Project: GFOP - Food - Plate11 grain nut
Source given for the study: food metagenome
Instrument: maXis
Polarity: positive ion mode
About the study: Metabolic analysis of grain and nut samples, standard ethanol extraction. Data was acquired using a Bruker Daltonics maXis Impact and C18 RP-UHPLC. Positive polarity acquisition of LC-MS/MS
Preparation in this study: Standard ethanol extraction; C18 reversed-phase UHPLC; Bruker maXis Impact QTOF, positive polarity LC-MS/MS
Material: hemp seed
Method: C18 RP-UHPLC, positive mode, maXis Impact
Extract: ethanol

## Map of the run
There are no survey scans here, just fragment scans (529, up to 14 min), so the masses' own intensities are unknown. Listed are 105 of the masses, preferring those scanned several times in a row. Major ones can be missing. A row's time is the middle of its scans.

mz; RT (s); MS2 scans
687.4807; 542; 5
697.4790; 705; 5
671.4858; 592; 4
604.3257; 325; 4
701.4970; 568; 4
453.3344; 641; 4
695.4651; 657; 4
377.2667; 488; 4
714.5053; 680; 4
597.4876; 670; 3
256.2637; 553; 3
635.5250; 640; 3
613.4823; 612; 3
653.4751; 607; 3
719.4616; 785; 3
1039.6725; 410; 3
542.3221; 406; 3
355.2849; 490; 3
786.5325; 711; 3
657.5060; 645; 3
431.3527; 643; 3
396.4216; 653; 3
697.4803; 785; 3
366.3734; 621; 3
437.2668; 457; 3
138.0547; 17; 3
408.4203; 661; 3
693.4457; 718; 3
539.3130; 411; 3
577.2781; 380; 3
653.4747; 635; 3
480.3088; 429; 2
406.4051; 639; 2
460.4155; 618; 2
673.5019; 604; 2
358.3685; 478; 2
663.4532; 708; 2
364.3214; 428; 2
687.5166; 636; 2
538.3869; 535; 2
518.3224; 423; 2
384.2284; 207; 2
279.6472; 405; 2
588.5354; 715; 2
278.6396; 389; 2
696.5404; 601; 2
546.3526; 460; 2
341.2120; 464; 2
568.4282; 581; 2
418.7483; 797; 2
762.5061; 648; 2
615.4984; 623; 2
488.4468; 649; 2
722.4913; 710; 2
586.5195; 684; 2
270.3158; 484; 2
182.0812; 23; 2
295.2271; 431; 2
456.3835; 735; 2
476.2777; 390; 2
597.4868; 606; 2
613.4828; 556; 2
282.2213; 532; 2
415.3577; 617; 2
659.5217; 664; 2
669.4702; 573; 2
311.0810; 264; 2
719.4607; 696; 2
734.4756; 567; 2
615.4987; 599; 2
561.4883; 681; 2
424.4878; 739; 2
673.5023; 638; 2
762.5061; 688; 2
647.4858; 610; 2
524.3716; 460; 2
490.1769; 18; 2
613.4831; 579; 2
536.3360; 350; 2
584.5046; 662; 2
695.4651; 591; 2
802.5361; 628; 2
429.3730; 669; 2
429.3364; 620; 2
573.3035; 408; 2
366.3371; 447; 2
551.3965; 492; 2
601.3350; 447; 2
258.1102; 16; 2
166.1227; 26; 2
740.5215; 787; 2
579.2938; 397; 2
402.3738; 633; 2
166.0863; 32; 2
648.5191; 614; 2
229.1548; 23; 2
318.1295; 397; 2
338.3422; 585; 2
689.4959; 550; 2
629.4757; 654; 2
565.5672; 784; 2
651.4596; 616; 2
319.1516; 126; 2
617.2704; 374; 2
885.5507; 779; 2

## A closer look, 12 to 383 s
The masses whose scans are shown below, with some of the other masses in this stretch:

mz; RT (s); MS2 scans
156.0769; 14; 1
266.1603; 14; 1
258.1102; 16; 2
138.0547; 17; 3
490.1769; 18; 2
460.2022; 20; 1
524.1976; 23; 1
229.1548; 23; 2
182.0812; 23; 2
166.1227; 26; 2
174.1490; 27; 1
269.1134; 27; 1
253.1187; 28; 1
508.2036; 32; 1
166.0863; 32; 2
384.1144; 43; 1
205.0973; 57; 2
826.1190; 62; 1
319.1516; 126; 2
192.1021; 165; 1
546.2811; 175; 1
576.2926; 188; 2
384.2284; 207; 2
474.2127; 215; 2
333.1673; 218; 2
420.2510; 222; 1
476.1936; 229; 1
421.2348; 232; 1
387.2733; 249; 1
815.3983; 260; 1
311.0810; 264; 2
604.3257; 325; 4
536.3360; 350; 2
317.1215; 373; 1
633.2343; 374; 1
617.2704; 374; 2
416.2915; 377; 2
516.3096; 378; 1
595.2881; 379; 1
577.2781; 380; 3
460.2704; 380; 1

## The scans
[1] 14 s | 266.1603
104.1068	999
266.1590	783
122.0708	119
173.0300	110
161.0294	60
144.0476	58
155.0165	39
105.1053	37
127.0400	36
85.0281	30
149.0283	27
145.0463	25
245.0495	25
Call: Likely formula C11H24NO6 ([M]+, ion C11H24NO6+). Estimated probability 0.78.
Possible structures for C11H24NO6 [M]+ (probability):
- C[N+](C)(C)CCOC1OC(CO)C(O)C(O)C1O 0.52
- C[N+](C)(C)CCOCC1OC(O)C(O)C(O)C1O 0.07
- C[N+](C)(C)CCOC1(CO)OC(CO)C(O)C1O (in silico) 0.03
- not listed 0.38
Annotated peaks:
- 104.1068 C5H14NO+
- 266.1590 C11H24NO6+ (precursor)

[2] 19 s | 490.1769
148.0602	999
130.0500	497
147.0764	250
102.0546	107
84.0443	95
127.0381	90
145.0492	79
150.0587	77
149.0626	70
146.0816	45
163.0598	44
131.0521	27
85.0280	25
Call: Likely magnesium adduct ion: MgC17H30N4O11+. Estimated probability 0.56.

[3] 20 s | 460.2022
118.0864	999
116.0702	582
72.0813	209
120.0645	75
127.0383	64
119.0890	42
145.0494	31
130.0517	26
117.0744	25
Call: Fragments with one fitting formula: 118.0864 C5H12NO2+, 116.0702 C5H10NO2+, 72.0813 C4H10N+. Ranked ion formulas (unconfirmed): C17H34NO13+ 0.69. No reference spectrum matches.

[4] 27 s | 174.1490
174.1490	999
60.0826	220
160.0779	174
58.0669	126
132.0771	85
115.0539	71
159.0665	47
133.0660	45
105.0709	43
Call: Ion formula C9H20NO2+; adduct and structure open.

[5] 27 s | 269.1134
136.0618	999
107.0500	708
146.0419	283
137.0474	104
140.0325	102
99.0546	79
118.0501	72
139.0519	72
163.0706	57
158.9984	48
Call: Fragments with one fitting formula: 136.0618 C5H6N5+, 118.0501 C4H8NO3+. Often a marker: 136.0618 (protonated adenine); isomers are possible. No formula scored well. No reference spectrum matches.

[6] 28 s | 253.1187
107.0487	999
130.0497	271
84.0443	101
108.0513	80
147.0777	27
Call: [M+H]+ of C12H16N2O4; a weak lead is NC(CCC(=O)NCc1ccccc1O)C(=O)O or something close to it. Estimated probability 0.51. Class: Carboxylic acids and derivatives.
Annotated peaks:
- 84.0443 C4H6NO+
- 107.0487 C7H7O+
- 130.0497 C5H8NO3+

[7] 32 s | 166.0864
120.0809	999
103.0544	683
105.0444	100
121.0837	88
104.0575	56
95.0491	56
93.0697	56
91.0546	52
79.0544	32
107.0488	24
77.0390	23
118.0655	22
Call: C9H11NO2, seen as [M+H]+. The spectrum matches Phenylalanine, NC(Cc1ccccc1)C(=O)O (MSI level 2).
Annotated peaks:
- 79.0544 C6H7+ from *c1ccccc1
- 91.0546 C7H7+ benzyl/tropylium
- 93.0697 C7H9+ from *Cc1ccccc1
- 95.0491 C6H7O+ (loss of C3H5NO)
- 103.0544 C8H7+ (loss of CH5NO2)
- 118.0655 C8H8N+ (loss of CH4O2)
- 120.0809 C8H10N+ phenylalanine immonium

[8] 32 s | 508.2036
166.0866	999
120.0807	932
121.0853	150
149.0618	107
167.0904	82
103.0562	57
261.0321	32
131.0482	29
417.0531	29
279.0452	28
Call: Fragments with one fitting formula: 166.0866 C9H12NO2+, 120.0807 C8H10N+. Often a marker: 120.0807 (phenylalanine immonium); isomers are possible. No formula scored well. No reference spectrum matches.

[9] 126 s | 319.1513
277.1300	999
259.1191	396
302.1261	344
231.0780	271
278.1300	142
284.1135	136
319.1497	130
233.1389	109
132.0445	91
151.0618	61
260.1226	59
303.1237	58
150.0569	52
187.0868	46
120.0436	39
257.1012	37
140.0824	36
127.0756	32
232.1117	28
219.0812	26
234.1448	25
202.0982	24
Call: Tentative composition C14H19N6O3+. Estimated probability 0.77.
Annotated peaks:
- 132.0445 C8H6NO+
- 151.0618 C6H7N4O+
- 187.0868 C11H11N2O+
- 233.1389 C12H17N4O+ (loss of C2H2N2O2)
- 259.1191 C13H15N4O2+ (loss of CH4N2O)
- 277.1300 C13H17N4O3+ (loss of CH2N2)
- 284.1135 C14H14N5O2+ (loss of H2O + NH3)
- 319.1497 C14H19N6O3+ (precursor)

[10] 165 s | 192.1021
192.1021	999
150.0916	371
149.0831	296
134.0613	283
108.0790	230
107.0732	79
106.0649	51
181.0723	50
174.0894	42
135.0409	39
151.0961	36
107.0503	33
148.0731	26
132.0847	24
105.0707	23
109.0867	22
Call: Ion formula C11H14NO2+; adduct and structure open. This scan alone may not settle the call. Estimated probability 0.96.
Annotated peaks:
- 105.0707 C8H9+ (loss of C3H5NO2)
- 106.0649 C7H8N+ (loss of C4H6O2)
- 107.0732 C7H9N+•
- 149.0831 C9H11NO+•
- 150.0916 C9H12NO+ (loss of C2H2O)
- 192.1021 C11H14NO2+ (precursor)

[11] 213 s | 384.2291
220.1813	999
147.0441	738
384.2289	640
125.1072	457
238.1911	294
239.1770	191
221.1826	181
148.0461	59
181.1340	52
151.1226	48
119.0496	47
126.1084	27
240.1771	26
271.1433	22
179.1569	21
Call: Fragments with one fitting formula: 125.1072 C7H13N2+. Ranked ion formulas (unconfirmed): C22H30N3O3+ 0.40. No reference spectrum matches.

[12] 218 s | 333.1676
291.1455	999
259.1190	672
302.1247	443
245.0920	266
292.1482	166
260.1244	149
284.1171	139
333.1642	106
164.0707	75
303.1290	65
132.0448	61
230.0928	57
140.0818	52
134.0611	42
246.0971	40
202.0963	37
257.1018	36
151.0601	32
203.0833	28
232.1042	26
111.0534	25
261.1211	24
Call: Likely formula C15H20N6O3 ([M+H]+, ion C15H21N6O3+). Estimated probability 0.71.
Annotated peaks:
- 132.0448 C8H6NO+
- 140.0818 C6H10N3O+
- 164.0707 C9H10NO2+
- 230.0928 C12H12N3O2+
- 245.0920 C13H13N2O3+ (loss of C2H8N4)
- 259.1190 C13H15N4O2+ (loss of C2H6N2O)
- 291.1455 C14H19N4O3+ (loss of CH2N2)
- 302.1247 C14H16N5O3+ (loss of CH5N)
- 333.1642 C15H21N6O3+ (precursor)

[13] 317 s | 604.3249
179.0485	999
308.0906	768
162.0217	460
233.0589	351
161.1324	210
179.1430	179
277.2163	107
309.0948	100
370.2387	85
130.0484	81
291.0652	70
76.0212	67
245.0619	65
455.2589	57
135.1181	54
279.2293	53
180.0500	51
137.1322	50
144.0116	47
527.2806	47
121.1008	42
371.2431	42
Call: Tentative composition C28H50N3O9S+. Estimated probability 0.69. Class: Carboxylic acids and derivatives.
Annotated peaks:
- 76.0212 C2H6NS+
- 121.1008 C9H13+
- 137.1322 C10H17+
- 144.0116 C5H6NO2S+
- 161.1324 C12H17+
- 162.0217 C5H8NO3S+
- 179.1430 C12H19O+
- 245.0619 C5H13N2O9+
- 277.2163 C18H29O2+
- 455.2589 C23H39N2O5S+

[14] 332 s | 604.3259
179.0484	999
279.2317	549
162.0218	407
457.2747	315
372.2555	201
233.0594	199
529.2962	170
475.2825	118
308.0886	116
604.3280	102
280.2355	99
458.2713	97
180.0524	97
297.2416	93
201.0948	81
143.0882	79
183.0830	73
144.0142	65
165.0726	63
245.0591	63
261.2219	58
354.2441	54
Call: Likely formula C28H49N3O9S ([M+H]+, ion C28H50N3O9S+). Estimated probability 0.84. Class: Carboxylic acids and derivatives.
Possible structures for C28H49N3O9S [M+H]+ (probability):
- CCCCCCCC(=O)CC(CCCCCCCC(=O)O)SCC(NC(=O)CCC(N)C(=O)O)C(=O)NCC(=O)O (in silico) 0.07
- CCCCCCCC(CC(=O)CCCCCCCC(=O)O)SCC(NC(=O)CCC(N)C(=O)O)C(=O)NCC(=O)O (in silico) 0.04
- not listed 0.89
Annotated peaks:
- 143.0882 C8H15S+
- 162.0218 C5H8NO3S+
- 165.0726 C10H13S+
- 183.0830 C10H15OS+
- 201.0948 C10H17O2S+
- 261.2219 C18H29O+
- 279.2317 C18H31O2+
- 297.2416 C18H33O3+
- 372.2555 C20H38NO3S+
- 457.2747 C26H39N3O2S+•
- 458.2713 C27H40NO3S+
- 475.2825 C23H43N2O6S+
- 604.3280 C28H50N3O9S+ (precursor)

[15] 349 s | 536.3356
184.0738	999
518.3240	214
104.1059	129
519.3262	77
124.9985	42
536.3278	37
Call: Likely formula C26H50NO8P ([M+H]+, ion C26H51NO8P+). Estimated probability 0.80.
Annotated peaks:
- 184.0738 C5H15NO4P+
- 518.3240 C26H49NO7P+ (loss of H2O)

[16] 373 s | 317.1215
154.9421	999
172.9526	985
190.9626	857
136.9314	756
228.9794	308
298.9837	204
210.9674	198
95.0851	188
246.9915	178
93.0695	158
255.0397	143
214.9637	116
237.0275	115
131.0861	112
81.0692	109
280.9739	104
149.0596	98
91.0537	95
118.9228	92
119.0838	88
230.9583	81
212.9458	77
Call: Fragments with one fitting formula: 95.0851 C7H11+, 93.0695 C7H9+, 91.0537 C7H7+. No formula scored well. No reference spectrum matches.

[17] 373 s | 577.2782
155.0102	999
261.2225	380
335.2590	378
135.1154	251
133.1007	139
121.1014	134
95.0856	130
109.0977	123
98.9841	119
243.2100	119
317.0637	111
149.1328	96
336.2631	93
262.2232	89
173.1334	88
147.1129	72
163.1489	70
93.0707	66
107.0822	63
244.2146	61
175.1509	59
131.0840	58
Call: Tentative composition C27H46O11P+. Estimated probability 0.78.
Annotated peaks:
- 93.0707 C7H9+
- 95.0856 C7H11+
- 98.9841 H4O4P+
- 121.1014 C9H13+
- 133.1007 C10H13+
- 149.1328 C11H17+
- 155.0102 C3H8O5P+
- 163.1489 C12H19+
- 243.2100 C18H27+
- 317.0637 C9H18O10P+
- 335.2590 C21H35O3+

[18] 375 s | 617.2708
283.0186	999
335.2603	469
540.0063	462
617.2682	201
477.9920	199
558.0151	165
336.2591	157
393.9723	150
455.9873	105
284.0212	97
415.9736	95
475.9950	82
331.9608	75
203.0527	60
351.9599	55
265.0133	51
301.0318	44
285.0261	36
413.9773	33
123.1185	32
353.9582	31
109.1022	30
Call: Likely formula C27H47O12P ([M+Na]+, ion C27H47NaO12P+).

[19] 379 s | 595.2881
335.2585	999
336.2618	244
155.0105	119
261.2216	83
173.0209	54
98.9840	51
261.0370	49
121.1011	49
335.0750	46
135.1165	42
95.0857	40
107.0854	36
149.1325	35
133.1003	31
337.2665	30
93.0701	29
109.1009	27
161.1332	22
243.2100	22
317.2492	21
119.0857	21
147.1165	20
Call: Likely the lipid LPI 18:3 (C27H47O12P, [M+H]+). Estimated probability 0.78.
Annotated peaks:
- 95.0857 C7H11+
- 98.9840 H4O4P+
- 121.1011 C9H13+
- 135.1165 C10H15+
- 155.0105 C3H8O5P+
- 173.0209 C3H10O6P+
- 261.0370 C6H14O9P+
- 261.2216 C18H29O+
- 335.2585 C21H35O3+

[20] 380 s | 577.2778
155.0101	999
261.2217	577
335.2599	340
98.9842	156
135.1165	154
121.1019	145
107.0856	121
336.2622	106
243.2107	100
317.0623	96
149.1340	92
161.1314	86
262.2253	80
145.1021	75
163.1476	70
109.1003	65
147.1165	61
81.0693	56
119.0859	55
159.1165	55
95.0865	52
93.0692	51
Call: Elutes with scan 19, and together they fit one molecule, C27H47O12P, as [M+H]+ there and [M+H-H2O]+ here. The ion is then C27H46O11P+.
Annotated peaks:
- 81.0693 C6H9+
- 93.0692 C7H9+
- 98.9842 H4O4P+
- 107.0856 C8H11+
- 109.1003 C8H13+
- 119.0859 C9H11+
- 121.1019 C9H13+
- 135.1165 C10H15+
- 145.1021 C11H13+
- 147.1165 C11H15+
- 155.0101 C3H8O5P+
- 159.1165 C12H15+
- 161.1314 C12H17+
- 163.1476 C12H19+
- 243.2107 C18H27+
- 261.2217 C18H29O+
- 317.0623 C9H18O10P+

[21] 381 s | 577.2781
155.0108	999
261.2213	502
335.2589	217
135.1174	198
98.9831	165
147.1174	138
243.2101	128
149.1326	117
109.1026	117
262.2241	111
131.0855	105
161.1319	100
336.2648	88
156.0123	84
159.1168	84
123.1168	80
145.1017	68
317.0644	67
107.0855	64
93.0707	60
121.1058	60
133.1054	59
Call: Elutes with scan 19, and the two masses fit one molecule, C27H47O12P, as [M+H]+ there and [M+H-H2O]+ here. That would make the ion C27H46O11P+.
Annotated peaks:
- 93.0707 C7H9+
- 98.9831 H4O4P+
- 107.0855 C8H11+
- 123.1168 C9H15+
- 131.0855 C10H11+
- 135.1174 C10H15+
- 145.1017 C11H13+
- 147.1174 C11H15+
- 149.1326 C11H17+
- 155.0108 C3H8O5P+
- 159.1168 C12H15+
- 161.1319 C12H17+
- 243.2101 C18H27+
- 261.2213 C18H29O+
- 317.0644 C16H13O7+
- 335.2589 C21H35O3+

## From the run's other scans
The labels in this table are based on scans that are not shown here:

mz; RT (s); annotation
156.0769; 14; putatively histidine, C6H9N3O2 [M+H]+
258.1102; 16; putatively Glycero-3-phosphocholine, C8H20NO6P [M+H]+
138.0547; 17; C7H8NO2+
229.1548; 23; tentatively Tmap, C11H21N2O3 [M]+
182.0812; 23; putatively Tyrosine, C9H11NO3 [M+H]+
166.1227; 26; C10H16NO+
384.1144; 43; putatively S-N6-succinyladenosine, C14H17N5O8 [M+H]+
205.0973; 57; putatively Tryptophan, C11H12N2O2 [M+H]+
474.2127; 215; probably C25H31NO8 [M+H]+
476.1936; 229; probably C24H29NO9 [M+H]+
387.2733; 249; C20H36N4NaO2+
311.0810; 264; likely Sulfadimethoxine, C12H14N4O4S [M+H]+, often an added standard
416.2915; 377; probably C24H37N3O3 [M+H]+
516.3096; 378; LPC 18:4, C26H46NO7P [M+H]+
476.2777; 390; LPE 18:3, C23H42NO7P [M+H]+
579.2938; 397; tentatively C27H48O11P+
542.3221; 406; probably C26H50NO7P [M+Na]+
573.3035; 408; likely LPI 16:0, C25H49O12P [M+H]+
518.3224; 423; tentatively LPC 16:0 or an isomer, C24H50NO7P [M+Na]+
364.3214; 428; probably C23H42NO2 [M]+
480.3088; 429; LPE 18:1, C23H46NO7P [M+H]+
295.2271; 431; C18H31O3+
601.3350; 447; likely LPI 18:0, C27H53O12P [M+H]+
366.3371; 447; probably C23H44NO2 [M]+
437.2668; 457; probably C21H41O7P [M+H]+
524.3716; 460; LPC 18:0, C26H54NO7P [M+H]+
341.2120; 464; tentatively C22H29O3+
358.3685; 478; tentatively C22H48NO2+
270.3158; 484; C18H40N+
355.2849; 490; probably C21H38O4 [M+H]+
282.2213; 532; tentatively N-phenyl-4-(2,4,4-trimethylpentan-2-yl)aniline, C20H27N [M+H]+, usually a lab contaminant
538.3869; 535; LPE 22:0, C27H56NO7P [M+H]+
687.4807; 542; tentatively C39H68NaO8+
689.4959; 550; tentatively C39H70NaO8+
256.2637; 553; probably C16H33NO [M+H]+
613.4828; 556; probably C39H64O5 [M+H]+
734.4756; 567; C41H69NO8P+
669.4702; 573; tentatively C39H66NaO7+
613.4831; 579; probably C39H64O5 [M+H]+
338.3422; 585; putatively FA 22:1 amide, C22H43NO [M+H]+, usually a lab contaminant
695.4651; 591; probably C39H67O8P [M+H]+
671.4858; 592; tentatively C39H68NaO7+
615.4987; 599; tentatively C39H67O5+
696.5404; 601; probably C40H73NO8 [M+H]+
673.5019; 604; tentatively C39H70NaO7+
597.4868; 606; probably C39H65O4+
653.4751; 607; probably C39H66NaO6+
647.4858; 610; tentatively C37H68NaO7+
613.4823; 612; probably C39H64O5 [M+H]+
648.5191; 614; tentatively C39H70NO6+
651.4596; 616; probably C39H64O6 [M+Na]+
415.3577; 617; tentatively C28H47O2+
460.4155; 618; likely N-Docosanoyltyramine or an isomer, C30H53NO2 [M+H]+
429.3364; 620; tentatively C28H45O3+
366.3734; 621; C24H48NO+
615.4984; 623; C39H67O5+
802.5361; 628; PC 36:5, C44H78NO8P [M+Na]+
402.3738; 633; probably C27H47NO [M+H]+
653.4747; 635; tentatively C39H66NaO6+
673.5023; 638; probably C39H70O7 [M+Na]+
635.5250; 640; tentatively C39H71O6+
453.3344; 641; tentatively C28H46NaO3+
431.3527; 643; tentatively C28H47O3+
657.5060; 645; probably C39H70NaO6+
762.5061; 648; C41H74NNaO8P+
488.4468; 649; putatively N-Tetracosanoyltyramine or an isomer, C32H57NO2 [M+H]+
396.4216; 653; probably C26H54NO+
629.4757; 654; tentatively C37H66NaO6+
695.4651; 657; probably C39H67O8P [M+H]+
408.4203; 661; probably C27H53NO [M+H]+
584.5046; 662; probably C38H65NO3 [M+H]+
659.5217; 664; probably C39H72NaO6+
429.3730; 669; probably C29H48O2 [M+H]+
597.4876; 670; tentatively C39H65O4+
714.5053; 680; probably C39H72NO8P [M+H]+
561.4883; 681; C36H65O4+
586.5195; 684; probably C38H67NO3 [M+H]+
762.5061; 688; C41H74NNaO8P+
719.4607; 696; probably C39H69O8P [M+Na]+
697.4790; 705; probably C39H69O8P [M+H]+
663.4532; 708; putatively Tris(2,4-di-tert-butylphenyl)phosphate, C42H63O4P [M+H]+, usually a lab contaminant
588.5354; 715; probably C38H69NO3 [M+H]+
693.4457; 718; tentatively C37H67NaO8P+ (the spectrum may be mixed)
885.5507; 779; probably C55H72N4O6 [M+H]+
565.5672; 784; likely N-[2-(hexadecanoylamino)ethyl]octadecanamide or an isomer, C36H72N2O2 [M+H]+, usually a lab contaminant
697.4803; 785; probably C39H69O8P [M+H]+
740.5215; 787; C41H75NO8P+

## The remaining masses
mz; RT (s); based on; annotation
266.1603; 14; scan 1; probably C11H24NO6 [M]+
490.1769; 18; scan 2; probably a magnesium adduct ion
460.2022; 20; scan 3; unknown
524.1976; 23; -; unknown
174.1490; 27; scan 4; probably C9H20NO2+
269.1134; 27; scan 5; unknown
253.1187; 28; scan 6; tentatively NC(CCC(=O)NCc1ccccc1O)C(=O)O or an isomer, C12H16N2O4 [M+H]+
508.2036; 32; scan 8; unknown
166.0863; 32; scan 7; putatively Phenylalanine, C9H11NO2 [M+H]+
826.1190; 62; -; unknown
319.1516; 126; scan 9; tentatively C14H19N6O3+
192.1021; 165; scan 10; probably C11H14NO2+
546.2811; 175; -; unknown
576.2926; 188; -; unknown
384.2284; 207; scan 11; unknown
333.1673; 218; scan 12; probably C15H20N6O3 [M+H]+
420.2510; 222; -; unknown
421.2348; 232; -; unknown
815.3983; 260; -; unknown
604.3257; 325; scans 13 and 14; probably C28H49N3O9S [M+H]+
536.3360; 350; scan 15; probably C26H50NO8P [M+H]+
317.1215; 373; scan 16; unknown
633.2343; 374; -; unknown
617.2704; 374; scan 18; probably C27H47O12P [M+Na]+
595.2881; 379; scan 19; likely LPI 18:3, C27H47O12P [M+H]+
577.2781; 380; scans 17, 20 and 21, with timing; probably [M+H-H2O]+ of the molecule that gives 595.2881 (likely LPI 18:3)
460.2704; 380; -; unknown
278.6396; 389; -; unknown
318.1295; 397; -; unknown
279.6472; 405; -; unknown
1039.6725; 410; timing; probably [2M+H]+ of the molecule that gives 542.3221 (C26H50NO7P)
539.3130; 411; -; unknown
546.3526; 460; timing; probably [M+Na]+ of the molecule that gives 524.3716 (LPC 18:0)
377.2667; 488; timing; probably [M+Na]+ of the molecule that gives 355.2849 (C21H38O4)
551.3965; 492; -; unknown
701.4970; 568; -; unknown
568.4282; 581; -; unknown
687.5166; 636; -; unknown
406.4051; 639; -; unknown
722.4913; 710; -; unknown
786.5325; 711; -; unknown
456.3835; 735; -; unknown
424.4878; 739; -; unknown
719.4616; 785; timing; probably [M+Na]+ of the molecule that gives 697.4803 (C39H69O8P)
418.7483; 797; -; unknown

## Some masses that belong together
- At 379 s, 2 masses probably come from one molecule, likely LPI 18:3 (C27H47O12P): 595.2881 [M+H]+ and 577.2781 [M+H-H2O]+.
- At 406 s, 2 masses probably come from one molecule, C26H50NO7P: 542.3221 [M+Na]+ and 1039.6725 [2M+H]+.
- At 460 s, 2 masses probably come from one molecule, LPC 18:0 (C26H54NO7P): 524.3716 [M+H]+ and 546.3526 [M+Na]+.
- At 490 s, 2 masses probably come from one molecule, C21H38O4: 355.2849 [M+H]+ and 377.2667 [M+Na]+.
- At 785 s, 2 masses probably come from one molecule, C39H69O8P: 697.4803 [M+H]+ and 719.4616 [M+Na]+.